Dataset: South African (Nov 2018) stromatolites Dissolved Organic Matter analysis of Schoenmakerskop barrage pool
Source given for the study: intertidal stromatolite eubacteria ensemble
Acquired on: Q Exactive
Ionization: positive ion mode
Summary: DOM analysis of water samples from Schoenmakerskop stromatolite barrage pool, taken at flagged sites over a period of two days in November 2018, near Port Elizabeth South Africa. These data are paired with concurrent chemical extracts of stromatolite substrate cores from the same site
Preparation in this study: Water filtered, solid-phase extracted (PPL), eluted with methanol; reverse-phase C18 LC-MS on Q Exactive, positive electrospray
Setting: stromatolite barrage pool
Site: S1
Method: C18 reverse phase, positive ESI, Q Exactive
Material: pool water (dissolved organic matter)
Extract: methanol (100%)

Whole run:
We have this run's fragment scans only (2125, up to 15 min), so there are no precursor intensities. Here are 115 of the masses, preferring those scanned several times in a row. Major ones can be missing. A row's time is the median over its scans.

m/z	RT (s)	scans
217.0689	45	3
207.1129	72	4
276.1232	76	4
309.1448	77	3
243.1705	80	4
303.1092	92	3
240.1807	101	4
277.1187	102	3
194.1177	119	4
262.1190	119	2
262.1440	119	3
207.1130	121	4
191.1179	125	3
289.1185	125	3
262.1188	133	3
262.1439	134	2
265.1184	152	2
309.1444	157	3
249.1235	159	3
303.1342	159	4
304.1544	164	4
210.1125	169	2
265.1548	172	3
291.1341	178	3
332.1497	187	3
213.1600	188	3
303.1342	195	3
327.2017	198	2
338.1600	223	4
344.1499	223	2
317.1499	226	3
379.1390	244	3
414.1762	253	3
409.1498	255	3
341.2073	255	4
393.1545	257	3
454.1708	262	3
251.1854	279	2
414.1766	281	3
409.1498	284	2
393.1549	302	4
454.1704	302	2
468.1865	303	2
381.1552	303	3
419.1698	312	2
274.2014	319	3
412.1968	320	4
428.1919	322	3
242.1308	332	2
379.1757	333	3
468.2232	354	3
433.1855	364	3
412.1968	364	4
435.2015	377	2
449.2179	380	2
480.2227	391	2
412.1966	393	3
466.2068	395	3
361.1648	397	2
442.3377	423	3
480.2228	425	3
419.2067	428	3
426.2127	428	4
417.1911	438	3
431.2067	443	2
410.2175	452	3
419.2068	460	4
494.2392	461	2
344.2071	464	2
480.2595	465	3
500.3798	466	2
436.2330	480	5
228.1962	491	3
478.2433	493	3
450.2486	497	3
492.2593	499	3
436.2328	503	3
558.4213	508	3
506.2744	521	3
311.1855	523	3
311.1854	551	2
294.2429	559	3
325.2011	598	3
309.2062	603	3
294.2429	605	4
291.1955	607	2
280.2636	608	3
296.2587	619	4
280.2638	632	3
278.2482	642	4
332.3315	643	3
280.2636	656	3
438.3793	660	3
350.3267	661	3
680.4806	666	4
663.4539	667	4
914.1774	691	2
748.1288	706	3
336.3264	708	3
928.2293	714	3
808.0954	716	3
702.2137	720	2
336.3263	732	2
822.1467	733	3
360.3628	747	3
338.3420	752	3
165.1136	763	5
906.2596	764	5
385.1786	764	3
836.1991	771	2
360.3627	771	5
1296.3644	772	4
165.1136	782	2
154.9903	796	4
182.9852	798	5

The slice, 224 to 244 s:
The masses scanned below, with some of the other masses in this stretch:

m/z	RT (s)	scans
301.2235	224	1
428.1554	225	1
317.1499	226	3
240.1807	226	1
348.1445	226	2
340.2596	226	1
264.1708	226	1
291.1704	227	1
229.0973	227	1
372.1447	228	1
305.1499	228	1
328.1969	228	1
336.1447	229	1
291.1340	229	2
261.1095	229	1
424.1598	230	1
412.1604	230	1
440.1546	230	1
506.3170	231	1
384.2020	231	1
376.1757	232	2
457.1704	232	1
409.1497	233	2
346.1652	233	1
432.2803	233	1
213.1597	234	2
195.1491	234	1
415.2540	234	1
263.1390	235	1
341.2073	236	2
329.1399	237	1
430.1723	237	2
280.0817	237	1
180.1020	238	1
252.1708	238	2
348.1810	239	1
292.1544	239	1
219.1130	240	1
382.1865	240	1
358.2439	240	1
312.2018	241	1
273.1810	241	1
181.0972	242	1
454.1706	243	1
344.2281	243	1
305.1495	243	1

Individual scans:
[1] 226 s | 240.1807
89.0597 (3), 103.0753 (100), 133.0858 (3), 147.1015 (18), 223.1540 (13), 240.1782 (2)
Best structure, with high confidence: Tetraglyme, COCCOCCOCCOCCOC (C10H22O5, [M+NH4]+). Likely class: Organooxygen compounds.
Peak assignments:
  240.1782 precursor
  223.1540 C10H23O5+
  147.1015 C7H15O3+
  103.0753 C5H11O2+
Structure candidates for C10H22O5 [M+NH4]+, most likely first:
  Tetraglyme, COCCOCCOCCOCCOC: 0.97
  none of these: 0.03

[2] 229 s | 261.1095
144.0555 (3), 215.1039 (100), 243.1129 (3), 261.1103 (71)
Appears at about the same time as scan 1, and together they fit one molecule, C10H22O5, as [M+NH4]+ there and [M+K]+ here. Tentatively Tetraglyme, COCCOCCOCCOCCOC (C10H22O5, [M+K]+). This ion alone may not settle the call.
Peak assignments:
  261.1103 precursor
  215.1039 C9H20KO3+

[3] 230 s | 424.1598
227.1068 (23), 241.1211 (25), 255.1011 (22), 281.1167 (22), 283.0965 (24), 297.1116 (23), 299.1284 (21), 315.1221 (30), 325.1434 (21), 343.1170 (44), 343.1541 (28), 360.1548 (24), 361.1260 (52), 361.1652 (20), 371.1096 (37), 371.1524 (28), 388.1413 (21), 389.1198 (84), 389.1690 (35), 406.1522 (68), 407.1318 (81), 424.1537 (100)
Neutral losses: NH3 to 407.1318.

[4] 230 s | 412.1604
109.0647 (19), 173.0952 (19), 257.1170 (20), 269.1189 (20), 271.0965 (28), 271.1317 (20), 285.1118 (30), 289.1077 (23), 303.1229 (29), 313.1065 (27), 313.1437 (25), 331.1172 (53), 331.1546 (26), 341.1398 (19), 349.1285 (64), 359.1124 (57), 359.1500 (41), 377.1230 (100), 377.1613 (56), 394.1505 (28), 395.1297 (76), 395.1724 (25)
Ion formula C19H26NO9+; adduct and structure open.
Peak assignments:
  394.1505 C19H24NO8+
  377.1230 C19H21O8+
  359.1124 C19H19O7+
  349.1285 C18H21O7+
  331.1172 C18H19O6+
  313.1065 C18H17O5+
  303.1229 C17H19O5+
  289.1077 C16H17O5+
  285.1118 C17H17O4+
  271.0965 C16H15O4+
  257.1170 C16H17O3+
  173.0952 C12H13O+
  109.0647 C7H9O+

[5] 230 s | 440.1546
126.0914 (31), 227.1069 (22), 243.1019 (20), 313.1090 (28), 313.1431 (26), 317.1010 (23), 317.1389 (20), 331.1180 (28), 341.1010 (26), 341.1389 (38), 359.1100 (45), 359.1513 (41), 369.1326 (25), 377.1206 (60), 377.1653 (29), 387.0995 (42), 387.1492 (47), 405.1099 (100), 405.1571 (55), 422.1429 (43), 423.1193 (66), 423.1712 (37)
Neutral losses: H2O to 422.1429. By mass alone: 126.0914 C7H12NO+.

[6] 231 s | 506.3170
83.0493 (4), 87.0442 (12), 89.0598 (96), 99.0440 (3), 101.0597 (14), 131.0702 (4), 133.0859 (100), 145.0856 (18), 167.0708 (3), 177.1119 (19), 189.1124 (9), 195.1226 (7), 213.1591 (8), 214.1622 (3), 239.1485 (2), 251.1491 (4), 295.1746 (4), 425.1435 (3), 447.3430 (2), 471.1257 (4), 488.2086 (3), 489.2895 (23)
Ion C21H48NO12+, likely [M+NH4]+ of C21H44O12; structure open.
Peak assignments:
  489.2895 C21H45O12+
  195.1226 C8H19O5+
  189.1124 C9H17O4+
  177.1119 C8H17O4+
  145.0856 C7H13O3+
  133.0859 C6H13O3+
  101.0597 C5H9O2+
  89.0598 C4H9O2+
  87.0442 C4H7O2+
Structure candidates for C21H44O12 [M+NH4]+, most likely first:
  OCCOCCOCCOCCOCCOCC(O)COCCOCCOCCOCCO (in silico): 0.06
  OCCOCCOCCOCCOCCOCCOCC(O)COCCOCCOCCO (in silico): 0.06
  none of these: 0.88

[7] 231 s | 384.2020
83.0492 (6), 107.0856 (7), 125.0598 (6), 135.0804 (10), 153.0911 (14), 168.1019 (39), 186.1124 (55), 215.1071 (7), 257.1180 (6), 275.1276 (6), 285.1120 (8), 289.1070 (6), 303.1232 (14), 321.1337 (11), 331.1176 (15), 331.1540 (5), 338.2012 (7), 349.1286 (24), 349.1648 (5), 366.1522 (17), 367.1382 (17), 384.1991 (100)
By mass alone: 168.1019 C9H14NO2+, 153.0911 C9H13O2+, 135.0804 C9H11O+, 125.0598 C7H9O2+, 107.0856 C8H11+, 83.0492 C5H7O+.

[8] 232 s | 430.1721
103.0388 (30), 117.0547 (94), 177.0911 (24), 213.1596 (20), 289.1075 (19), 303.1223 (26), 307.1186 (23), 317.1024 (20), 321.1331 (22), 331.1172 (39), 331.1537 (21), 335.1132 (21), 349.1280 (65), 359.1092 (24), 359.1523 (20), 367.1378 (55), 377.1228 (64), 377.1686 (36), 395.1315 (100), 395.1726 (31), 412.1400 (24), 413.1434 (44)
Ion formula C19H28NO10+; adduct and structure open.
Peak assignments:
  413.1434 C19H25O10+
  377.1686 C16H27NO9+•
  377.1228 C19H21O8+
  367.1378 C18H23O8+
  349.1280 C18H21O7+
  335.1132 C17H19O7+
  331.1172 C18H19O6+
  321.1331 C17H21O6+
  317.1024 C17H17O6+
  307.1186 C16H19O6+
  303.1223 C17H19O5+
  289.1075 C16H17O5+
  177.0911 C11H13O2+
  117.0547 C5H9O3+
  103.0388 C4H7O3+

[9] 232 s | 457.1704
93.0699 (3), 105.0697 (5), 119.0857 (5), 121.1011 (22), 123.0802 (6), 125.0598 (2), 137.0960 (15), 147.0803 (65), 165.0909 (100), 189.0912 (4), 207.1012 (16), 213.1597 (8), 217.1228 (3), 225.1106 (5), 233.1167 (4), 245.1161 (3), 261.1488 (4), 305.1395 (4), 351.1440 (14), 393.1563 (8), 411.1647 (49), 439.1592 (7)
Ion C21H29O11+, likely [M+H]+ of C21H28O11; structure open.
Peak assignments:
  439.1592 C21H27O10+
  411.1647 C20H27O9+
  351.1440 C18H23O7+
  261.1488 C16H21O3+
  207.1012 C12H15O3+
  165.0909 C10H13O2+
  147.0803 C10H11O+
  137.0960 C9H13O+
  123.0802 C8H11O+
  121.1011 C9H13+
  119.0857 C9H11+
  105.0697 C8H9+

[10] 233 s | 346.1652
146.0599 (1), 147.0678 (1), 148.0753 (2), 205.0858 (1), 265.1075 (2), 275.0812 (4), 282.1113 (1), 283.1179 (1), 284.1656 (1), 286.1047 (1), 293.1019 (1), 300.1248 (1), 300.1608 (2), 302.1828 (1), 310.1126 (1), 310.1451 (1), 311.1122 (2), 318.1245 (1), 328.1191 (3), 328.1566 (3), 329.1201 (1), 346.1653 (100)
By mass alone: 148.0753 C9H10NO+.

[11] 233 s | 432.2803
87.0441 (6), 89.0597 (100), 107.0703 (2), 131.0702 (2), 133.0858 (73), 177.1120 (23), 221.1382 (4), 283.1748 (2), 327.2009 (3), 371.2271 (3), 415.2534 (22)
[M+NH4]+ of C18H38O10, probably Nonaethylene glycol, OCCOCCOCCOCCOCCOCCOCCOCCOCCO. Likely class: Organooxygen compounds.
Peak assignments:
  415.2534 C18H39O10+
  177.1120 C8H17O4+
  133.0858 C6H13O3+
  89.0597 C4H9O2+
  87.0441 C4H7O2+
Structure candidates for C18H38O10 [M+NH4]+, most likely first:
  Nonaethylene glycol, OCCOCCOCCOCCOCCOCCOCCOCCOCCO: 0.88
  none of these: 0.12

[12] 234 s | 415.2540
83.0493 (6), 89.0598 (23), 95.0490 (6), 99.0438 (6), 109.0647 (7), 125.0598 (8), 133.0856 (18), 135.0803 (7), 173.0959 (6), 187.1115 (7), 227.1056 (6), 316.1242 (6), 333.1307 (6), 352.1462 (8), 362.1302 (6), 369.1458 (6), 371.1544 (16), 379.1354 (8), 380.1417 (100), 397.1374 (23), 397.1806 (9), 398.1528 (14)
Comes out with scan 11, and together they fit one molecule, C18H38O10, as [M+NH4]+ there and [M+H]+ here. So this ion is probably C18H39O10+.

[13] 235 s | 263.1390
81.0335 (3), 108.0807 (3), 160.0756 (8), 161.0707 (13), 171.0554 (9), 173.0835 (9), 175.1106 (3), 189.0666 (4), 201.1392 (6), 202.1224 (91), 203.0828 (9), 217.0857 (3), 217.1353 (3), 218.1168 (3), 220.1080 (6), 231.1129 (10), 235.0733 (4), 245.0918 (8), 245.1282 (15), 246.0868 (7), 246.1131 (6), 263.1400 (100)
Ion formula C14H19N2O3+; adduct and structure open.
Peak assignments:
  263.1400 precursor
  246.1131 C14H16NO3+
  245.1282 C14H17N2O2+
  231.1129 C13H15N2O2+
  202.1224 C13H16NO+
  201.1392 C13H17N2+
  189.0666 C10H9N2O2+
  161.0707 C9H9N2O+
  160.0756 C10H10NO+

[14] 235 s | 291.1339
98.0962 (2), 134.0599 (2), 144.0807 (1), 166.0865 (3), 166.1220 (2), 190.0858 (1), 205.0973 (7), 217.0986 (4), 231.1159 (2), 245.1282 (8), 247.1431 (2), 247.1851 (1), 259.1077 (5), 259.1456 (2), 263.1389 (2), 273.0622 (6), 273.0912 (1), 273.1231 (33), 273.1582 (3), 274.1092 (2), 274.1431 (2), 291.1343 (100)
Ion formula C15H19N2O4+; adduct and structure open.
Peak assignments:
  291.1343 precursor
  273.1231 C15H17N2O3+
  263.1389 C14H19N2O3+
  259.1077 C14H15N2O3+
  245.1282 C14H17N2O2+
  205.0973 C11H13N2O2+
  166.1220 C10H16NO+
  166.0865 C9H12NO2+
  134.0599 C8H8NO+
  98.0962 C6H12N+

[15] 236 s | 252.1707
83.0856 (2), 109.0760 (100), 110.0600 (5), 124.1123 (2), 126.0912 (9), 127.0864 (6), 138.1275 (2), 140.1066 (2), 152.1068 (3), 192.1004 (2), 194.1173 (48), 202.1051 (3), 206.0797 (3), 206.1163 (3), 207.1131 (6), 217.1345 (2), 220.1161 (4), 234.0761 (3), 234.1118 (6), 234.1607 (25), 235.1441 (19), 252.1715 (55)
Tentative composition C13H22N3O2+. This ion alone may not settle the call.
Peak assignments:
  252.1715 precursor
  235.1441 C13H19N2O2+
  234.1607 C13H20N3O+
  207.1131 C11H15N2O2+
  194.1173 C11H16NO2+
  127.0864 C6H11N2O+
  126.0912 C7H12NO+
  110.0600 C6H8NO+
  109.0760 C6H9N2+

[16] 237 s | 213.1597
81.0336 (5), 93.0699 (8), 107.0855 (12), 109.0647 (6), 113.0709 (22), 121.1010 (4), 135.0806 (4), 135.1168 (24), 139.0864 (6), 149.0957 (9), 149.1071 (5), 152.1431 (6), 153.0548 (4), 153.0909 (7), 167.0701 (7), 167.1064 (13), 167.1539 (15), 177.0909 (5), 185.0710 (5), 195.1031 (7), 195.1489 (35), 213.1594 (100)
Ion formula C11H21N2O2+; adduct and structure open.
Peak assignments:
  213.1594 precursor
  195.1489 C11H19N2O+
  167.1539 C10H19N2+
  167.1064 C10H15O2+
  153.0909 C9H13O2+
  152.1431 C10H18N+
  149.1071 C9H13N2+
  149.0957 C10H13O+
  139.0864 C7H11N2O+
  135.1168 C10H15+
  135.0806 C9H11O+
  121.1010 C9H13+
  113.0709 C5H9N2O+
  109.0647 C7H9O+
  107.0855 C8H11+
  93.0699 C7H9+
  81.0336 C5H5O+

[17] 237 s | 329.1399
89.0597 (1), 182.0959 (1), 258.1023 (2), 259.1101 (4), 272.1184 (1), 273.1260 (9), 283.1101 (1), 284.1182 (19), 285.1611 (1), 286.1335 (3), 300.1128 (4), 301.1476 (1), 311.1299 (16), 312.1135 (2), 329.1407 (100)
Ion formula C20H17N4O+; adduct and structure open.
Peak assignments:
  329.1407 precursor
  312.1135 C20H14N3O+
  311.1299 C20H15N4+
  300.1128 C19H14N3O+
  286.1335 C19H16N3+
  284.1182 C19H14N3+
  273.1260 C18H15N3+•
  272.1184 C18H14N3+
  259.1101 C17H13N3+•
  258.1023 C17H12N3+
  182.0959 C13H12N+

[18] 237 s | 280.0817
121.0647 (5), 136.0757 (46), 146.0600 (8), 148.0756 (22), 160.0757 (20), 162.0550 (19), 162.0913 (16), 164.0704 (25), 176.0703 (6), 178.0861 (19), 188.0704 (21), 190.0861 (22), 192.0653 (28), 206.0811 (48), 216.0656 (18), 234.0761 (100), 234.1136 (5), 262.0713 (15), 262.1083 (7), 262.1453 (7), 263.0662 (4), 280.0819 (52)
Ion formula C13H14NO6+; adduct and structure open.
Peak assignments:
  280.0819 precursor
  262.0713 C13H12NO5+
  234.0761 C12H12NO4+
  216.0656 C12H10NO3+
  206.0811 C11H12NO3+
  192.0653 C10H10NO3+
  190.0861 C11H12NO2+
  188.0704 C11H10NO2+
  178.0861 C10H12NO2+
  176.0703 C10H10NO2+
  164.0704 C9H10NO2+
  162.0913 C10H12NO+
  162.0550 C9H8NO2+
  160.0757 C10H10NO+
  148.0756 C9H10NO+
  146.0600 C9H8NO+
  136.0757 C8H10NO+
  121.0647 C8H9O+

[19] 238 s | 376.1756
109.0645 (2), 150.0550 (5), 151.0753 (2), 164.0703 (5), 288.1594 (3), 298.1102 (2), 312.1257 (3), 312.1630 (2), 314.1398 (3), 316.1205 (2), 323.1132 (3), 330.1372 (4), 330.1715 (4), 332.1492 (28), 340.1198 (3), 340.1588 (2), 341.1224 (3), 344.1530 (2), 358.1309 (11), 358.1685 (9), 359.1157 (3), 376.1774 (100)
Tentative composition C20H26NO6+.
Peak assignments:
  376.1774 precursor
  332.1492 C18H22NO5+
  288.1594 C17H22NO3+
  164.0703 C9H10NO2+
  151.0753 C9H11O2+
  150.0550 C8H8NO2+
  109.0645 C7H9O+

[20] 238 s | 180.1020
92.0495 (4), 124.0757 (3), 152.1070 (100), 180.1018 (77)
Best structure, with high confidence: fusaric acid, CCCCc1ccc(C(=O)O)nc1 (C10H13NO2, [M+H]+). Likely class: Pyridines and derivatives.
Peak assignments:
  180.1018 precursor
  152.1070 C9H14NO+
Structure candidates for C10H13NO2 [M+H]+, most likely first:
  fusaric acid, CCCCc1ccc(C(=O)O)nc1: 0.95
  none of these: 0.05

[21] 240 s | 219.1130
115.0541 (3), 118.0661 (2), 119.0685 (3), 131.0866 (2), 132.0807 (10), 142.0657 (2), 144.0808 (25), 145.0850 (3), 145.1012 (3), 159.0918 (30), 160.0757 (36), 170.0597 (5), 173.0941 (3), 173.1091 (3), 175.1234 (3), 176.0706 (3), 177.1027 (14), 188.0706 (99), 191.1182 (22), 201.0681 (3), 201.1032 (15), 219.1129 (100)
Level 3: related to the [M+H]+ ion of a known compound, O=C(O)CNCc1c[nH]c2ccccc12, with +CH2 (+14.0157 Da). So [M+H]+ of C12H14N2O2. The scaffold is a hypothesis.
Peak assignments:
  219.1129 precursor
  188.0706 C11H10NO2+
  170.0597 C11H8NO+
  160.0757 C10H10NO+
  159.0918 C10H11N2+
  144.0808 C10H10N+
  142.0657 C10H8N+
  132.0807 C9H10N+
  118.0661 C8H8N+

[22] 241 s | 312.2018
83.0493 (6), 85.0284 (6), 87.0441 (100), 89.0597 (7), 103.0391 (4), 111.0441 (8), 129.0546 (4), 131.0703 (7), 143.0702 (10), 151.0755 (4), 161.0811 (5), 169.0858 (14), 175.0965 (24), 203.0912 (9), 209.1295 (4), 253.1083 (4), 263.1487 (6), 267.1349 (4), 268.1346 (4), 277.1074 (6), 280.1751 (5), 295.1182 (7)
Ion C13H30NO7+, likely [M+NH4]+ of C13H26O7; structure open.
Peak assignments:
  280.1751 C12H26NO6+
  263.1487 C12H23O6+
  169.0858 C9H13O3+
  161.0811 C7H13O4+
  151.0755 C9H11O2+
  143.0702 C7H11O3+
  131.0703 C6H11O3+
  129.0546 C6H9O3+
  111.0441 C6H7O2+
  89.0597 C4H9O2+
  87.0441 C4H7O2+
  85.0284 C4H5O2+
  83.0493 C5H7O+

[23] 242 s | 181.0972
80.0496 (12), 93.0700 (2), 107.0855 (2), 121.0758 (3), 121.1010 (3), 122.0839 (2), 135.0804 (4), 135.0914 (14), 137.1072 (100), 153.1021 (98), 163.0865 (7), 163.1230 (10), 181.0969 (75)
Ion formula C9H13N2O2+; adduct and structure open. Likely class: Diazines.
Peak assignments:
  181.0969 precursor
  163.0865 C9H11N2O+
  153.1021 C8H13N2O+
  137.1072 C8H13N2+
  135.0914 C8H11N2+
  80.0496 C5H6N+

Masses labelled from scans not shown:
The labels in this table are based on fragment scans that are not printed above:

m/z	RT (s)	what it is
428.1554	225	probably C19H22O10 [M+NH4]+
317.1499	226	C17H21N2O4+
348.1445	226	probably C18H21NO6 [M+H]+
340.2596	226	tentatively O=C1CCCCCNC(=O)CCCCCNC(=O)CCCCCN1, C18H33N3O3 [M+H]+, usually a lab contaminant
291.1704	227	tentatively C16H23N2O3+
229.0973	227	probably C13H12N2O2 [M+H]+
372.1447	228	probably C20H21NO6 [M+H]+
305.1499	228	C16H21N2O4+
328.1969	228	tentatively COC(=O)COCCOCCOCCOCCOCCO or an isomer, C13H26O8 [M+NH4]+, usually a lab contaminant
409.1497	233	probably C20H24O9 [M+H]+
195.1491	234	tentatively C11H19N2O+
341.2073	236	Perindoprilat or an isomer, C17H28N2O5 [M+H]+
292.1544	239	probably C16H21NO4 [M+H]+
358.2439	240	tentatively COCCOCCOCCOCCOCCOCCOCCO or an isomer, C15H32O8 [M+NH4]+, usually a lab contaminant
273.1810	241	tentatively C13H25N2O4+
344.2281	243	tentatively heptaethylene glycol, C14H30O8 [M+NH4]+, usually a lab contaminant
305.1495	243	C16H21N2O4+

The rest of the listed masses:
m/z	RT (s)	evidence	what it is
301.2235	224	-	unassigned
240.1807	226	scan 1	Tetraglyme, C10H22O5 [M+NH4]+, usually a lab contaminant
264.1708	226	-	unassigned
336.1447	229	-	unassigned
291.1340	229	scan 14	C15H19N2O4+
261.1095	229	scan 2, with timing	probably [M+K]+ of the molecule that gives 240.1807 (Tetraglyme), usually a lab contaminant
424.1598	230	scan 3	unassigned
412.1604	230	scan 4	C19H26NO9+
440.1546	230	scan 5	unassigned
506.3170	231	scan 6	probably C21H44O12 [M+NH4]+
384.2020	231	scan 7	unassigned
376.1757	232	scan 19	tentatively C20H26NO6+
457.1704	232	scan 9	probably C21H28O11 [M+H]+
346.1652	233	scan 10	unassigned
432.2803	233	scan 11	likely Nonaethylene glycol, C18H38O10 [M+NH4]+, usually a lab contaminant
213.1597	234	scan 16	C11H21N2O2+
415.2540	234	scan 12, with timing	probably [M+H]+ of the molecule that gives 432.2803 (likely Nonaethylene glycol), usually a lab contaminant
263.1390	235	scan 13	C14H19N2O3+
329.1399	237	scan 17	C20H17N4O+
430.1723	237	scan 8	C19H28NO10+
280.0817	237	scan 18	C13H14NO6+
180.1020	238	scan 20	fusaric acid, C10H13NO2 [M+H]+
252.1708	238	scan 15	tentatively C13H22N3O2+
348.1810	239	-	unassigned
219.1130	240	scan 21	probably C12H14N2O2 [M+H]+
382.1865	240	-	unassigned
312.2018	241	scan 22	probably C13H26O7 [M+NH4]+
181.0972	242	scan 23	C9H13N2O2+
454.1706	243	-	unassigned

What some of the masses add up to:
- At 226 s, 2 masses probably come from one molecule, Tetraglyme (C10H22O5), usually a lab contaminant: 240.1807 [M+NH4]+ and 261.1095 [M+K]+.
- At 233 s, 2 masses probably come from one molecule, likely Nonaethylene glycol (C18H38O10), usually a lab contaminant: 432.2803 [M+NH4]+ and 415.2540 [M+H]+.